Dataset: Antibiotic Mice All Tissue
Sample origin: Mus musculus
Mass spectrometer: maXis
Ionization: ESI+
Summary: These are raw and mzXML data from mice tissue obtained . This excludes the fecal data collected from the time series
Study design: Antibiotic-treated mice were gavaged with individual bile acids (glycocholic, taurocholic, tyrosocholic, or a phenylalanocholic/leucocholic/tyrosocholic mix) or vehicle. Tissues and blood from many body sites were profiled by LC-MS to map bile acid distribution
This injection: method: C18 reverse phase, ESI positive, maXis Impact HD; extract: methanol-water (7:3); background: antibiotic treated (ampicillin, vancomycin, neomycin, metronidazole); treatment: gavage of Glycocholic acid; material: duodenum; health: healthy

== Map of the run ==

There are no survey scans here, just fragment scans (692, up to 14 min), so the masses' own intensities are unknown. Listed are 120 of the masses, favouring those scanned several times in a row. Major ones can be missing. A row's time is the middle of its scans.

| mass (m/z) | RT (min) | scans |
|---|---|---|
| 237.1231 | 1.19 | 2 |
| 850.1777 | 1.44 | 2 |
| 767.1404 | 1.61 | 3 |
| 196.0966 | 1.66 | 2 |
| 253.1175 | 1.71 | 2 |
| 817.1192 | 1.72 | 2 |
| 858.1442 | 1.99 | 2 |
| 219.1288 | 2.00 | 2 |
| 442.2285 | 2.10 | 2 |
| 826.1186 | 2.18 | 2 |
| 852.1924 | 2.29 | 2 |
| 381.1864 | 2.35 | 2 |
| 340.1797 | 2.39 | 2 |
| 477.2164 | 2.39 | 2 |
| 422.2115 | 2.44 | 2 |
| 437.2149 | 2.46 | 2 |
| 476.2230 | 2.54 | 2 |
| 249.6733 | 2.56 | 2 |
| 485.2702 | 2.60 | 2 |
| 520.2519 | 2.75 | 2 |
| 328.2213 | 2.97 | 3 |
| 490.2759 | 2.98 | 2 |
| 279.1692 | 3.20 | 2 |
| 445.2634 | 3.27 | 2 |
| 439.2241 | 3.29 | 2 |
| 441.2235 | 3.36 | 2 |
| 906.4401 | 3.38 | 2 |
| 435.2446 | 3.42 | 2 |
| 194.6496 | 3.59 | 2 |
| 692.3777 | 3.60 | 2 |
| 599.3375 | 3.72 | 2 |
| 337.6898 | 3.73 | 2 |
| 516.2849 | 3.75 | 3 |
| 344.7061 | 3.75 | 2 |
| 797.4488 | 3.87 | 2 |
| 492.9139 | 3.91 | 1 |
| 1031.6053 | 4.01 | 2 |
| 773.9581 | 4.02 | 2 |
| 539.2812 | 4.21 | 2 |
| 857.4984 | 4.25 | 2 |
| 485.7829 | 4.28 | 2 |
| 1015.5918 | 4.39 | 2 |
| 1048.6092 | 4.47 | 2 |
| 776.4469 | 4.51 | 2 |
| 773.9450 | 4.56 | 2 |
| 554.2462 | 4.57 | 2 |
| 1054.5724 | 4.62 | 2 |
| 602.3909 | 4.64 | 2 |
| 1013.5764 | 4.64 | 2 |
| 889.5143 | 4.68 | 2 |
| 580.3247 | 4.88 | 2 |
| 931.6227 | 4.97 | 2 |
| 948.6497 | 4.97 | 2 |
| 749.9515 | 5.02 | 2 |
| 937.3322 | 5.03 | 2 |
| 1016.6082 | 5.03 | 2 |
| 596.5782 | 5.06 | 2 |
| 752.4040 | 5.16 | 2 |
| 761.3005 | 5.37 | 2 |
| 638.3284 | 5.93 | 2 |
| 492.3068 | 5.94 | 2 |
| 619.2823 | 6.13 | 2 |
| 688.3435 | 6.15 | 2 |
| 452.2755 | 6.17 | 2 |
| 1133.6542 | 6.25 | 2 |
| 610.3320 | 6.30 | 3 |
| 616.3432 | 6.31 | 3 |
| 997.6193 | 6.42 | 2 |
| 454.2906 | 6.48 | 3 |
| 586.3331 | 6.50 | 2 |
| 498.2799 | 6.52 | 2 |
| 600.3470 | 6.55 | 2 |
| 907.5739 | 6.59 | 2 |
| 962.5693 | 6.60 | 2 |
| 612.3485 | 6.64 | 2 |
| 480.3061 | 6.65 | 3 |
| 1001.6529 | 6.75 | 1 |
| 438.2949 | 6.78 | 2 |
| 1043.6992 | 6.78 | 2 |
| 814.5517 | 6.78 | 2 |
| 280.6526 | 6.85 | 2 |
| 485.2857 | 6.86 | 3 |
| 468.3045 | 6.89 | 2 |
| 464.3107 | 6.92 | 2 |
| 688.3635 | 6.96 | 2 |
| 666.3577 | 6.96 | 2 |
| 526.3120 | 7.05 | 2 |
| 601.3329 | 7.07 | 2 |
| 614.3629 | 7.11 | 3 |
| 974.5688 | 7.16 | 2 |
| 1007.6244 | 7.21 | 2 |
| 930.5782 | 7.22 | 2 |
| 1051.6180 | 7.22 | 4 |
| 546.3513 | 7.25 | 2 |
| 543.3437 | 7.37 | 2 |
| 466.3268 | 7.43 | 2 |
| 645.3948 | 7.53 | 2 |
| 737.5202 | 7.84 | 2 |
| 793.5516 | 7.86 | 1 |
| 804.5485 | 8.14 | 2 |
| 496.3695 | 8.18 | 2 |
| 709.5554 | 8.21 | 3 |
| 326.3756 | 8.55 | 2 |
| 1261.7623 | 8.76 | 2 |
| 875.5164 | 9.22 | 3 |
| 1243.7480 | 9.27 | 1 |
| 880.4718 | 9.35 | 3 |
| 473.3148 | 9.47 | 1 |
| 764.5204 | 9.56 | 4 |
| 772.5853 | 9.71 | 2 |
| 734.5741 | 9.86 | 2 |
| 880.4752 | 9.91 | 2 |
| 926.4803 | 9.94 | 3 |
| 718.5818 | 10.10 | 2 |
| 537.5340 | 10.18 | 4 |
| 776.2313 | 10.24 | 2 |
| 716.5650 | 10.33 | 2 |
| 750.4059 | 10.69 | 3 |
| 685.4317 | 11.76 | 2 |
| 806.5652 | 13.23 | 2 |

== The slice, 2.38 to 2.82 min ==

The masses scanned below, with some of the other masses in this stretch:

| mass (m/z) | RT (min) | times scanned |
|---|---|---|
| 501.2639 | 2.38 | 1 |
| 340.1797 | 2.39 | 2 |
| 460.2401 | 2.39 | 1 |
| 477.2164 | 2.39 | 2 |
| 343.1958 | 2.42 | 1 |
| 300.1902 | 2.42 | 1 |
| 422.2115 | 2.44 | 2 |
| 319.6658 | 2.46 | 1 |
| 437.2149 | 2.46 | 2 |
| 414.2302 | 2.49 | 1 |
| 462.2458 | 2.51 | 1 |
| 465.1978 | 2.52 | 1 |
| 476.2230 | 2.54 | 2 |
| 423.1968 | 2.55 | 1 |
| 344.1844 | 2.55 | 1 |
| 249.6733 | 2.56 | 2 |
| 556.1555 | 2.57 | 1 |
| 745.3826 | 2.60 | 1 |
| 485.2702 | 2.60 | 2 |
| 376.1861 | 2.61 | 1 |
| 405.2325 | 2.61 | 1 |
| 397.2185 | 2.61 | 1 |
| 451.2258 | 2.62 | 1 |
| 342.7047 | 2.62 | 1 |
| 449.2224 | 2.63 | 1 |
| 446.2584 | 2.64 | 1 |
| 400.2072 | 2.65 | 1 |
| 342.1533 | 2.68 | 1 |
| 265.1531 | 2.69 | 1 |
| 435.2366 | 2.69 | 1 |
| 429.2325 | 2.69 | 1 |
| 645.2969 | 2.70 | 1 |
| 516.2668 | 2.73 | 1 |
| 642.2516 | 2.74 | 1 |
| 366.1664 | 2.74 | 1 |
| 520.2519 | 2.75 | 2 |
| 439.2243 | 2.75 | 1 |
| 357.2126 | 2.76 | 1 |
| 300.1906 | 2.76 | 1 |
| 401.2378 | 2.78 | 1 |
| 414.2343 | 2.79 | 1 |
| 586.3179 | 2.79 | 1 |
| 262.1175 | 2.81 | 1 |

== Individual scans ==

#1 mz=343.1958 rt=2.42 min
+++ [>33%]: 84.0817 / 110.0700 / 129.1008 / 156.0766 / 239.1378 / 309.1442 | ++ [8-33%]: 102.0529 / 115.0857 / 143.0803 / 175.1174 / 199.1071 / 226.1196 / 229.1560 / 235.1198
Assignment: C15H27N4O5+; most likely C15H26N4O5 as [M+H]+. No structure assigned. A better scan would help confirm this.
Fragment ions: 239.1378: C12H19N2O3+ | 235.1198: C13H17NO3+• | 229.1560: C14H19N3+• | 199.1071: C9H15N2O3+ | 175.1174: C6H15N4O2+ | 156.0766: C6H10N3O2+ | 143.0803: C6H11N2O2+ | 129.1008: C6H13N2O+ | 115.0857: C5H11N2O+ | 110.0700: C5H8N3+

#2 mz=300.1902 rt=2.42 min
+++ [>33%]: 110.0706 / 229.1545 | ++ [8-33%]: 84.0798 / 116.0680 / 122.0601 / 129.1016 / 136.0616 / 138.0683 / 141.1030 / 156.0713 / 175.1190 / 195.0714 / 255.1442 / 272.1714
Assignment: Small ions: 129.1016 C6H13N2O+, 110.0706 C5H8N3+, 84.0798 C5H10N+. Possible markers: 110.0706 (histidine immonium).

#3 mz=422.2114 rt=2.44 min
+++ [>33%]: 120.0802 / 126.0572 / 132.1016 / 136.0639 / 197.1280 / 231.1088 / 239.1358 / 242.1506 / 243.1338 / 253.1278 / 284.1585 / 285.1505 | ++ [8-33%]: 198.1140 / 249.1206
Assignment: Small ions: 132.1016 C6H14NO2+, 120.0802 C8H10N+. Possible markers: 120.0802 (phenylalanine immonium).

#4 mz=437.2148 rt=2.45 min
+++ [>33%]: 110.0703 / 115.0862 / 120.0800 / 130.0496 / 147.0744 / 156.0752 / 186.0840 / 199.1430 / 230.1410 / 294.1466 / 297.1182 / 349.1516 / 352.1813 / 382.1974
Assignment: Small ions: 130.0496 C5H8NO3+, 120.0800 C8H10N+, 115.0862 C5H11N2O+, 110.0703 C5H8N3+. Possible markers: 120.0800 (phenylalanine immonium), 110.0703 (histidine immonium).

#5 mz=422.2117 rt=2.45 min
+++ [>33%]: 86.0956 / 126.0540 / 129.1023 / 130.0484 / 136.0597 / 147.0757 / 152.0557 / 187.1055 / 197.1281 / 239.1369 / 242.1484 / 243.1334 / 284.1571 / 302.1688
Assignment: Precursor loses C6H12O6 to 242.1484. Small ions: 147.0757 C5H11N2O3+, 126.0540 C6H8NO2+, 86.0956 C5H12N+. Possible markers: 86.0956 (leucine or isoleucine immonium).

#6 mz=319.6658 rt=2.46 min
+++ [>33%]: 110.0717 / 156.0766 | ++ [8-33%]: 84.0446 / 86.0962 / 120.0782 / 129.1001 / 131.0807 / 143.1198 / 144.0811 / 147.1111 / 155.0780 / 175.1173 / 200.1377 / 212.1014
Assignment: Small ions: 86.0962 C5H12N+, 84.0446 C4H6NO+. Possible markers: 86.0962 (leucine or isoleucine immonium), 84.0446 (glutamate or glutamine fragment).

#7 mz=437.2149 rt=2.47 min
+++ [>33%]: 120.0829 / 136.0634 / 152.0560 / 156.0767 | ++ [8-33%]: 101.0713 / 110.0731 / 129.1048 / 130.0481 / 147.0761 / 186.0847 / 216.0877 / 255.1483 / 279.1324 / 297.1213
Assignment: Small ions: 147.0761 C5H11N2O3+.

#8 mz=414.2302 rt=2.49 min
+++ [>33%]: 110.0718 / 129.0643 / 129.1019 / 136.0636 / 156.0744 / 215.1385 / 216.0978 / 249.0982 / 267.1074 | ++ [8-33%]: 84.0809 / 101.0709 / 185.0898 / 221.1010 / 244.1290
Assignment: Small ions: 129.1019 C6H13N2O+, 101.0709 C4H9N2O+, 84.0809 C5H10N+. Possible markers: 84.0809 (lysine or pipecolate immonium).

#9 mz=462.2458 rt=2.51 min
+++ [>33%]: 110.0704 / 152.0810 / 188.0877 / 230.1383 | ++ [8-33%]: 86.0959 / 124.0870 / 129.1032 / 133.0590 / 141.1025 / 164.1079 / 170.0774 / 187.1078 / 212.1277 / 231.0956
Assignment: Small ions: 152.0810 C7H10N3O+, 110.0704 C5H8N3+, 86.0959 C5H12N+. Possible markers: 110.0704 (histidine immonium), 86.0959 (leucine or isoleucine immonium).

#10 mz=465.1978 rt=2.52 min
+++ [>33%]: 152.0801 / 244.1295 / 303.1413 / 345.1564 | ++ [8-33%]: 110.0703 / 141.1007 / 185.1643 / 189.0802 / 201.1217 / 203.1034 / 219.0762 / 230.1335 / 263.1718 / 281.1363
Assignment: Small ions: 110.0703 C5H8N3+. Possible markers: 110.0703 (histidine immonium).

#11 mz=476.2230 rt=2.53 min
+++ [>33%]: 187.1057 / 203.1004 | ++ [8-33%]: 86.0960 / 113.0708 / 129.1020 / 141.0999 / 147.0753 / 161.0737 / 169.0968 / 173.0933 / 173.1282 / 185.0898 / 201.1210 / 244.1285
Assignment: Small ions: 147.0753 C5H11N2O3+, 129.1020 C6H13N2O+, 113.0708 C5H9N2O+, 86.0960 C5H12N+.

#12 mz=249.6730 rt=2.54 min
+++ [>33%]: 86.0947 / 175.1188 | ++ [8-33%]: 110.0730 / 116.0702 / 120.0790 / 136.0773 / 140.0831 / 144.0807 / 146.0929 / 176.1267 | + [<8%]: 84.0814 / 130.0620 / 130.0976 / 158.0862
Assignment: No confident match or formula.

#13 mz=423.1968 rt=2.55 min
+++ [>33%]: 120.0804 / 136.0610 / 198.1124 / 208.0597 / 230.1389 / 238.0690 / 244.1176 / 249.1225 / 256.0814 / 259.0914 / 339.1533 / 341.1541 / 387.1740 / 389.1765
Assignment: Precursor loses 2 H2O to 387.1740. Small ions: 136.0610 C5H6N5+, 120.0804 C8H10N+. Possible markers: 136.0610 (protonated adenine), 120.0804 (phenylalanine immonium). Candidate ion formulas, none certain: C18H27N6O6+, score 0.12.

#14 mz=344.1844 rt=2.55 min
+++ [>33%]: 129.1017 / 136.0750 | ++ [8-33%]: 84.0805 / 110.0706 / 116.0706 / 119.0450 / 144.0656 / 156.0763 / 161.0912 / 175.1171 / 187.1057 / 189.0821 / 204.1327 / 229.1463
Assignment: Best ion formula, uncertain: C20H26NO4+.

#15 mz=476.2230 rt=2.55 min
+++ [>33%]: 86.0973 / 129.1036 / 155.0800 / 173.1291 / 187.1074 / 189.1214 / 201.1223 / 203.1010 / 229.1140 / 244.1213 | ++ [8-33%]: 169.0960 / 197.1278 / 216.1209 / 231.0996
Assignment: Unassigned.

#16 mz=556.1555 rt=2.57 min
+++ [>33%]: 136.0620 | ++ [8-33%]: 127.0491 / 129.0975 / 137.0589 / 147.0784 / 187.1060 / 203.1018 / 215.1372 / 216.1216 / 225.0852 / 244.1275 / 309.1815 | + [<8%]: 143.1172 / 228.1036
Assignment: Small ions: 143.1172 C7H15N2O+, 127.0491 C5H7N2O2+.

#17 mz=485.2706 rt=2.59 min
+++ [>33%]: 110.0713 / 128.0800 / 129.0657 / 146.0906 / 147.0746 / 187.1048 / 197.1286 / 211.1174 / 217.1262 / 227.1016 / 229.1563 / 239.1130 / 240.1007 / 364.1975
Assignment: Best ion formula, uncertain: C21H37N6O7+. This ion alone may not settle the call.
Fragment ions: 240.1007: C15H14NO2+ | 239.1130: C10H15N4O3+ | 229.1563: C14H19N3+• | 227.1016: C10H15N2O4+ | 129.0657: C5H9N2O2+ | 110.0713: C5H8N3+

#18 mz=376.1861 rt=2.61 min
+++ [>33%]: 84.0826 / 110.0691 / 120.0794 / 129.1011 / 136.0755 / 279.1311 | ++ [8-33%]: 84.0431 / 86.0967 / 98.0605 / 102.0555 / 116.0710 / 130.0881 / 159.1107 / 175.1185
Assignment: Small ions: 136.0755 C8H10NO+. Possible markers: 136.0755 (tyrosine immonium).

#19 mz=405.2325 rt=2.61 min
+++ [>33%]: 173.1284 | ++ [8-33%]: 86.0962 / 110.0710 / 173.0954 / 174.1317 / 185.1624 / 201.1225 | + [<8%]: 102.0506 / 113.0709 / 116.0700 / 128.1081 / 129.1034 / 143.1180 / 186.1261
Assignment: C17H33N4O7+; most likely C17H32N4O7 as [M+H]+. No structure assigned.
Fragment ions: 201.1225: C9H17N2O3+ | 186.1261: C13H16N+ | 173.1284: C8H17N2O2+ | 173.0954: C12H13O+ | 143.1180: C7H15N2O+ | 116.0700: C5H10NO2+ | 113.0709: C5H9N2O+ | 110.0710: C5H8N3+ | 86.0962: C5H12N+

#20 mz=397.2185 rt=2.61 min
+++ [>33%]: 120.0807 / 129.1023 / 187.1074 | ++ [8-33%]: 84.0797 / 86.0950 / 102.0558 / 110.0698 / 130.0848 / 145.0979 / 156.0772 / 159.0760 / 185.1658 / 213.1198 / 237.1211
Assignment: Small ions: 159.0760 C6H11N2O3+, 120.0807 C8H10N+, 84.0797 C5H10N+. Possible markers: 120.0807 (phenylalanine immonium).

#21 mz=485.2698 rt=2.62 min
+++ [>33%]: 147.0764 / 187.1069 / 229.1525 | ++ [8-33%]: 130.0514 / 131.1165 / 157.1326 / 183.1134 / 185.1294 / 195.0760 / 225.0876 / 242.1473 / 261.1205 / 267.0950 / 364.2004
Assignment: Best ion formula, uncertain: C21H37N6O7+. This ion alone may not settle the call.
Fragment ions: 261.1205: C12H15N5O2+• | 242.1473: C9H18N6O2+• | 229.1525: C11H21N2O3+ | 225.0876: C11H9N6+ | 195.0760: C9H11N2O3+ | 187.1069: C8H15N2O3+ | 157.1326: C8H17N2O+ | 147.0764: C5H11N2O3+ | 131.1165: C6H15N2O+ | 130.0514: C8H6N2+•

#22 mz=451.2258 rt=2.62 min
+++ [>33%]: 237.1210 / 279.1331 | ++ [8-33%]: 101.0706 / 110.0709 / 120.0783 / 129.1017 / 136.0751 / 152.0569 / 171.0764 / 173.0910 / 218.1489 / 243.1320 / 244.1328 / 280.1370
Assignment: Small ions: 173.0910 C7H13N2O3+, 136.0751 C8H10NO+, 129.1017 C6H13N2O+, 110.0709 C5H8N3+, 101.0706 C4H9N2O+. Possible markers: 136.0751 (tyrosine immonium).

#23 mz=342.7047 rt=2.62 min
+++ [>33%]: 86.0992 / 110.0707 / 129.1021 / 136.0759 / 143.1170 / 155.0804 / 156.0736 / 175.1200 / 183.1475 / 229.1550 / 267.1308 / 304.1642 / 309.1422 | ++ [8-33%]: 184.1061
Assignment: Small ions: 129.1021 C6H13N2O+, 110.0707 C5H8N3+. Possible markers: 110.0707 (histidine immonium).

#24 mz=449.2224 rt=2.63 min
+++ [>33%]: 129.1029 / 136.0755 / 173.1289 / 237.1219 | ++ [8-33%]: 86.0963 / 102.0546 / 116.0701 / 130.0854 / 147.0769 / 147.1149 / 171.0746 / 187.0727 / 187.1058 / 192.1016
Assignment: C18H33N4O9+; most likely C18H32N4O9 as [M+H]+. No structure assigned. A better scan would help confirm this.
Chance of each structure for C18H32N4O9 [M+H]+: CC(C)CC(NC(=O)C(CCC(=O)O)NC(=O)C(NC(=O)C(N)CO)C(C)O)C(=O)O (in silico) 0.08 | CCC(C)C(NC(=O)C(CCC(=O)O)NC(=O)C(NC(=O)C(N)CO)C(C)O)C(=O)O (in silico) 0.03 | something else 0.89
Fragment ions: 237.1219: C12H17N2O3+ | 192.1016: C11H14NO2+ | 187.1058: C8H15N2O3+ | 187.0727: C10H9N3O+• | 171.0746: C7H11N2O3+ | 136.0755: C8H10NO+ | 130.0854: C6H12NO2+ | 116.0701: C5H10NO2+ | 102.0546: C4H8NO2+ | 86.0963: C5H12N+

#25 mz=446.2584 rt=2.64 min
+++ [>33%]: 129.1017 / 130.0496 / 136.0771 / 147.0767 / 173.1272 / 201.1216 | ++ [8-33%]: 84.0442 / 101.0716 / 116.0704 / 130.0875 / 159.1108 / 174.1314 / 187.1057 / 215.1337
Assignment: Small ions: 130.0496 C5H8NO3+, 129.1017 C6H13N2O+, 116.0704 C5H10NO2+, 84.0442 C4H6NO+. Possible markers: 84.0442 (glutamate or glutamine fragment).

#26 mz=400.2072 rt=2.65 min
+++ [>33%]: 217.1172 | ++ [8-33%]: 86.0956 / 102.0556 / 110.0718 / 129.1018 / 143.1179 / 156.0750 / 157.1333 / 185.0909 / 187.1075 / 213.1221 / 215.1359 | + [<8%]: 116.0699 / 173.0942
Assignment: Best ion formula, uncertain: C18H30N3O7+. This spectrum alone may not be enough to confirm it.
Fragment ions: 217.1172: C9H17N2O4+ | 213.1221: C10H17N2O3+ | 187.1075: C8H15N2O3+ | 185.0909: C8H13N2O3+ | 157.1333: C8H17N2O+ | 156.0750: C6H10N3O2+ | 143.1179: C7H15N2O+ | 129.1018: C6H13N2O+ | 116.0699: C5H10NO2+ | 86.0956: C5H12N+

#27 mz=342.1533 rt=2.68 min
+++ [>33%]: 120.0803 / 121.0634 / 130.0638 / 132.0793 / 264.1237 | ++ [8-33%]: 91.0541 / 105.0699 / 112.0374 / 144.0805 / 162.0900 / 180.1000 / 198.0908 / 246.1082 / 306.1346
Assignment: Precursor loses C6H10O5 to 180.1000, C6H12O6 to 162.0900. Small ions: 144.0805 C10H10N+, 130.0638 C9H8N+, 120.0803 C8H10N+, 105.0699 C8H9+, 91.0541 C7H7+. Possible markers: 130.0638 (indole methylene), 120.0803 (phenylalanine immonium), 91.0541 (benzyl or tropylium).

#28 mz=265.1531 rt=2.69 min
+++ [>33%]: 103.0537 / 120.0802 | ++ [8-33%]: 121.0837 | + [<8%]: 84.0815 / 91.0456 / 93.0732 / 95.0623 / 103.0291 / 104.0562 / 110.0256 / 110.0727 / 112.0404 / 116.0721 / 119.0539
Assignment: C14H21N2O3+; most likely C14H20N2O3 as [M+H]+. No structure assigned. A better scan would help confirm this.
Fragment ions: 120.0802: C8H10N+ | 103.0537: C8H7+

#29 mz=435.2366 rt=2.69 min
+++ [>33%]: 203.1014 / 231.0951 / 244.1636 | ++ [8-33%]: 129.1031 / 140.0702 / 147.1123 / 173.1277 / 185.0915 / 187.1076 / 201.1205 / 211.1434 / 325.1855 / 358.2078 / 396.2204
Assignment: Reads as magnesium adduct ion (MgC15H38N3O8Na+).

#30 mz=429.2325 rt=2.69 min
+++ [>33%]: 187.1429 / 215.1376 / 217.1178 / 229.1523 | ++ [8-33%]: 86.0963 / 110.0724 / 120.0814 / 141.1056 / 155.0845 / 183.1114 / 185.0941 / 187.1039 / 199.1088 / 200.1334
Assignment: Best ion formula, uncertain: C19H33N4O7+. A better scan would help confirm this.
Fragment ions: 217.1178: C9H17N2O4+ | 215.1376: C10H19N2O3+ | 199.1088: C12H13N3+• | 187.1429: C9H19N2O2+ | 183.1114: C9H15N2O2+ | 155.0845: C12H11+ | 86.0963: C5H12N+

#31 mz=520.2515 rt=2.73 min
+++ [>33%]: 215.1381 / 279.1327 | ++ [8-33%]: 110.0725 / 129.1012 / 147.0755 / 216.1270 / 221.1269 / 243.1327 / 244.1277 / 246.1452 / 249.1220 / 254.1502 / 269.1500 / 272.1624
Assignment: Small ions: 147.0755 C5H11N2O3+, 129.1012 C6H13N2O+.

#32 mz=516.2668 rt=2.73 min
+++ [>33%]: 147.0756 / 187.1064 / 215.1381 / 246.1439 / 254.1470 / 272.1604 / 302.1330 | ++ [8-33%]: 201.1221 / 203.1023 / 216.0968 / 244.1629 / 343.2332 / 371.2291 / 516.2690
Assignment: Small ions: 147.0756 C5H11N2O3+.

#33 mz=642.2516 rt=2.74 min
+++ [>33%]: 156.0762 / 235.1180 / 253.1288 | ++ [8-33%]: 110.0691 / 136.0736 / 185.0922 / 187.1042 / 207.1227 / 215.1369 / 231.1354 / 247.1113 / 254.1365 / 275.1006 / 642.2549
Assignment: C29H36N7O10+; most likely C29H35N7O10 as [M+H]+. No structure assigned. A better scan would help confirm this.
Chance of each structure for C29H35N7O10 [M+H]+: O=C(O)CC(NC(=O)C(Cc1ccc(O)cc1)NC(=O)C1CCC(=O)N1)C(=O)N1CCCC1C(=O)NC(Cc1cnc[nH]1)C(=O)O (in silico) 0.18 | something else 0.82
Fragment ions: 642.2549: C29H36N7O10+ precursor | 275.1006: C14H15N2O4+ | 254.1365: C13H20NO4+ | 253.1288: C11H17N4O3+ | 247.1113: C18H15O+ | 235.1180: C11H15N4O2+ | 215.1369: C10H19N2O3+ | 207.1227: C10H15N4O+ | 156.0762: C6H10N3O2+

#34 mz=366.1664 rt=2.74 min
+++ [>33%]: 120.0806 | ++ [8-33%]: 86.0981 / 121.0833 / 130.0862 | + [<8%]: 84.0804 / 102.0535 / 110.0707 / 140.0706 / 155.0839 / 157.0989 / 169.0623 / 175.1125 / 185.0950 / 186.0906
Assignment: Best ion formula, uncertain: C20H25NNaO4+.
Fragment ions: 186.0906: C12H12NO+ | 185.0950: C13H13O+ | 169.0623: C10H10NaO+ | 155.0839: C12H11+ | 140.0706: C7H10NO2+ | 130.0862: C6H12NO2+ | 120.0806: C8H10N+ | 102.0535: C4H8NO2+ | 84.0804: C5H10N+

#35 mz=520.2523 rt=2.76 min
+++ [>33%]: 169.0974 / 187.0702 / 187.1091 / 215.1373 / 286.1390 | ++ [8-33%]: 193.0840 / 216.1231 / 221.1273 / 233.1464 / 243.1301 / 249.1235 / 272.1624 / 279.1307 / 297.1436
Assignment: Not annotated.

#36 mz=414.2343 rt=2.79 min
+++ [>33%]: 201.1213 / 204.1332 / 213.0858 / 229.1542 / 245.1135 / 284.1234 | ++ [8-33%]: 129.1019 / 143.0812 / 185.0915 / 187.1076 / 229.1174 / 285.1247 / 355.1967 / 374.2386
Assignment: C18H32N5O6+; most likely C18H31N5O6 as [M+H]+. No structure assigned. A better scan would help confirm this.
Fragment ions: 355.1967: C16H27N4O5+ (loss of C2H5NO) | 284.1234: C12H18N3O5+ | 229.1542: C11H21N2O3+ | 229.1174: C10H17N2O4+ | 213.0858: C9H13N2O4+ | 204.1332: C8H18N3O3+ | 187.1076: C8H15N2O3+ | 185.0915: C8H13N2O3+ | 143.0812: C6H11N2O2+ | 129.1019: C6H13N2O+

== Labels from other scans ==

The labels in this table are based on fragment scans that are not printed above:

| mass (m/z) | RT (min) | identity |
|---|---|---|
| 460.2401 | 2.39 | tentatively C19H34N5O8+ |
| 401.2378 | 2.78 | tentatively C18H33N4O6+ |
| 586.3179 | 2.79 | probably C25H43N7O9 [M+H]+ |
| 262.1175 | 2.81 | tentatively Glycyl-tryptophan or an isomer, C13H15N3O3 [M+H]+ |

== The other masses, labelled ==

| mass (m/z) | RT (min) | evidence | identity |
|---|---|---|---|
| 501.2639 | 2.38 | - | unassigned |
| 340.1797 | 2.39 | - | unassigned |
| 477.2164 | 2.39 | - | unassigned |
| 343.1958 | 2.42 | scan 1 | probably C15H26N4O5 [M+H]+ |
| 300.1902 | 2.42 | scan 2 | unassigned |
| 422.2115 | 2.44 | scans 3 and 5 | unassigned |
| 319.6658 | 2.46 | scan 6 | unassigned |
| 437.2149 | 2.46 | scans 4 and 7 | unassigned |
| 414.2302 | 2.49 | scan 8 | unassigned |
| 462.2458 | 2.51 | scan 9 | unassigned |
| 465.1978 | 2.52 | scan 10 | unassigned |
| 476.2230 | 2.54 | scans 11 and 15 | unassigned |
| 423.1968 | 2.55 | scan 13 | unassigned |
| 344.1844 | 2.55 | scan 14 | tentatively C20H26NO4+ |
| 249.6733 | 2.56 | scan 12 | unassigned |
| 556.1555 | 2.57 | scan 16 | unassigned |
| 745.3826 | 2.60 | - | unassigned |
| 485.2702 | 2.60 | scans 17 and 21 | tentatively C21H37N6O7+ |
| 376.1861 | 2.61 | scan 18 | unassigned |
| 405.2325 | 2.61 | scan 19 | probably C17H32N4O7 [M+H]+ |
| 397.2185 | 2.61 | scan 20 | unassigned |
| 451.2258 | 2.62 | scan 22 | unassigned |
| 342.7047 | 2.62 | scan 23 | unassigned |
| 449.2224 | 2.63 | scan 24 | probably C18H32N4O9 [M+H]+ |
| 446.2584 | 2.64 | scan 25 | unassigned |
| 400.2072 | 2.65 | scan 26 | tentatively C18H30N3O7+ |
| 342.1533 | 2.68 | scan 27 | unassigned |
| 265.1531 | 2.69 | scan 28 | probably C14H20N2O3 [M+H]+ |
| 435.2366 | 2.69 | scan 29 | probably a magnesium adduct ion |
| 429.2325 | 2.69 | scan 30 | tentatively C19H33N4O7+ |
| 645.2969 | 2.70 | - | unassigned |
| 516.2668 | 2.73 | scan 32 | unassigned |
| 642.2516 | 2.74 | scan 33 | probably C29H35N7O10 [M+H]+ |
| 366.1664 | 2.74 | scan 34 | tentatively C20H25NNaO4+ |
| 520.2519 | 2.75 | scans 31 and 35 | unassigned |
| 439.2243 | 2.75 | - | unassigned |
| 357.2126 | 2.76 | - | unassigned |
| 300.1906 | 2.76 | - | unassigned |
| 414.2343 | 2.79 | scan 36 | probably C18H31N5O6 [M+H]+ |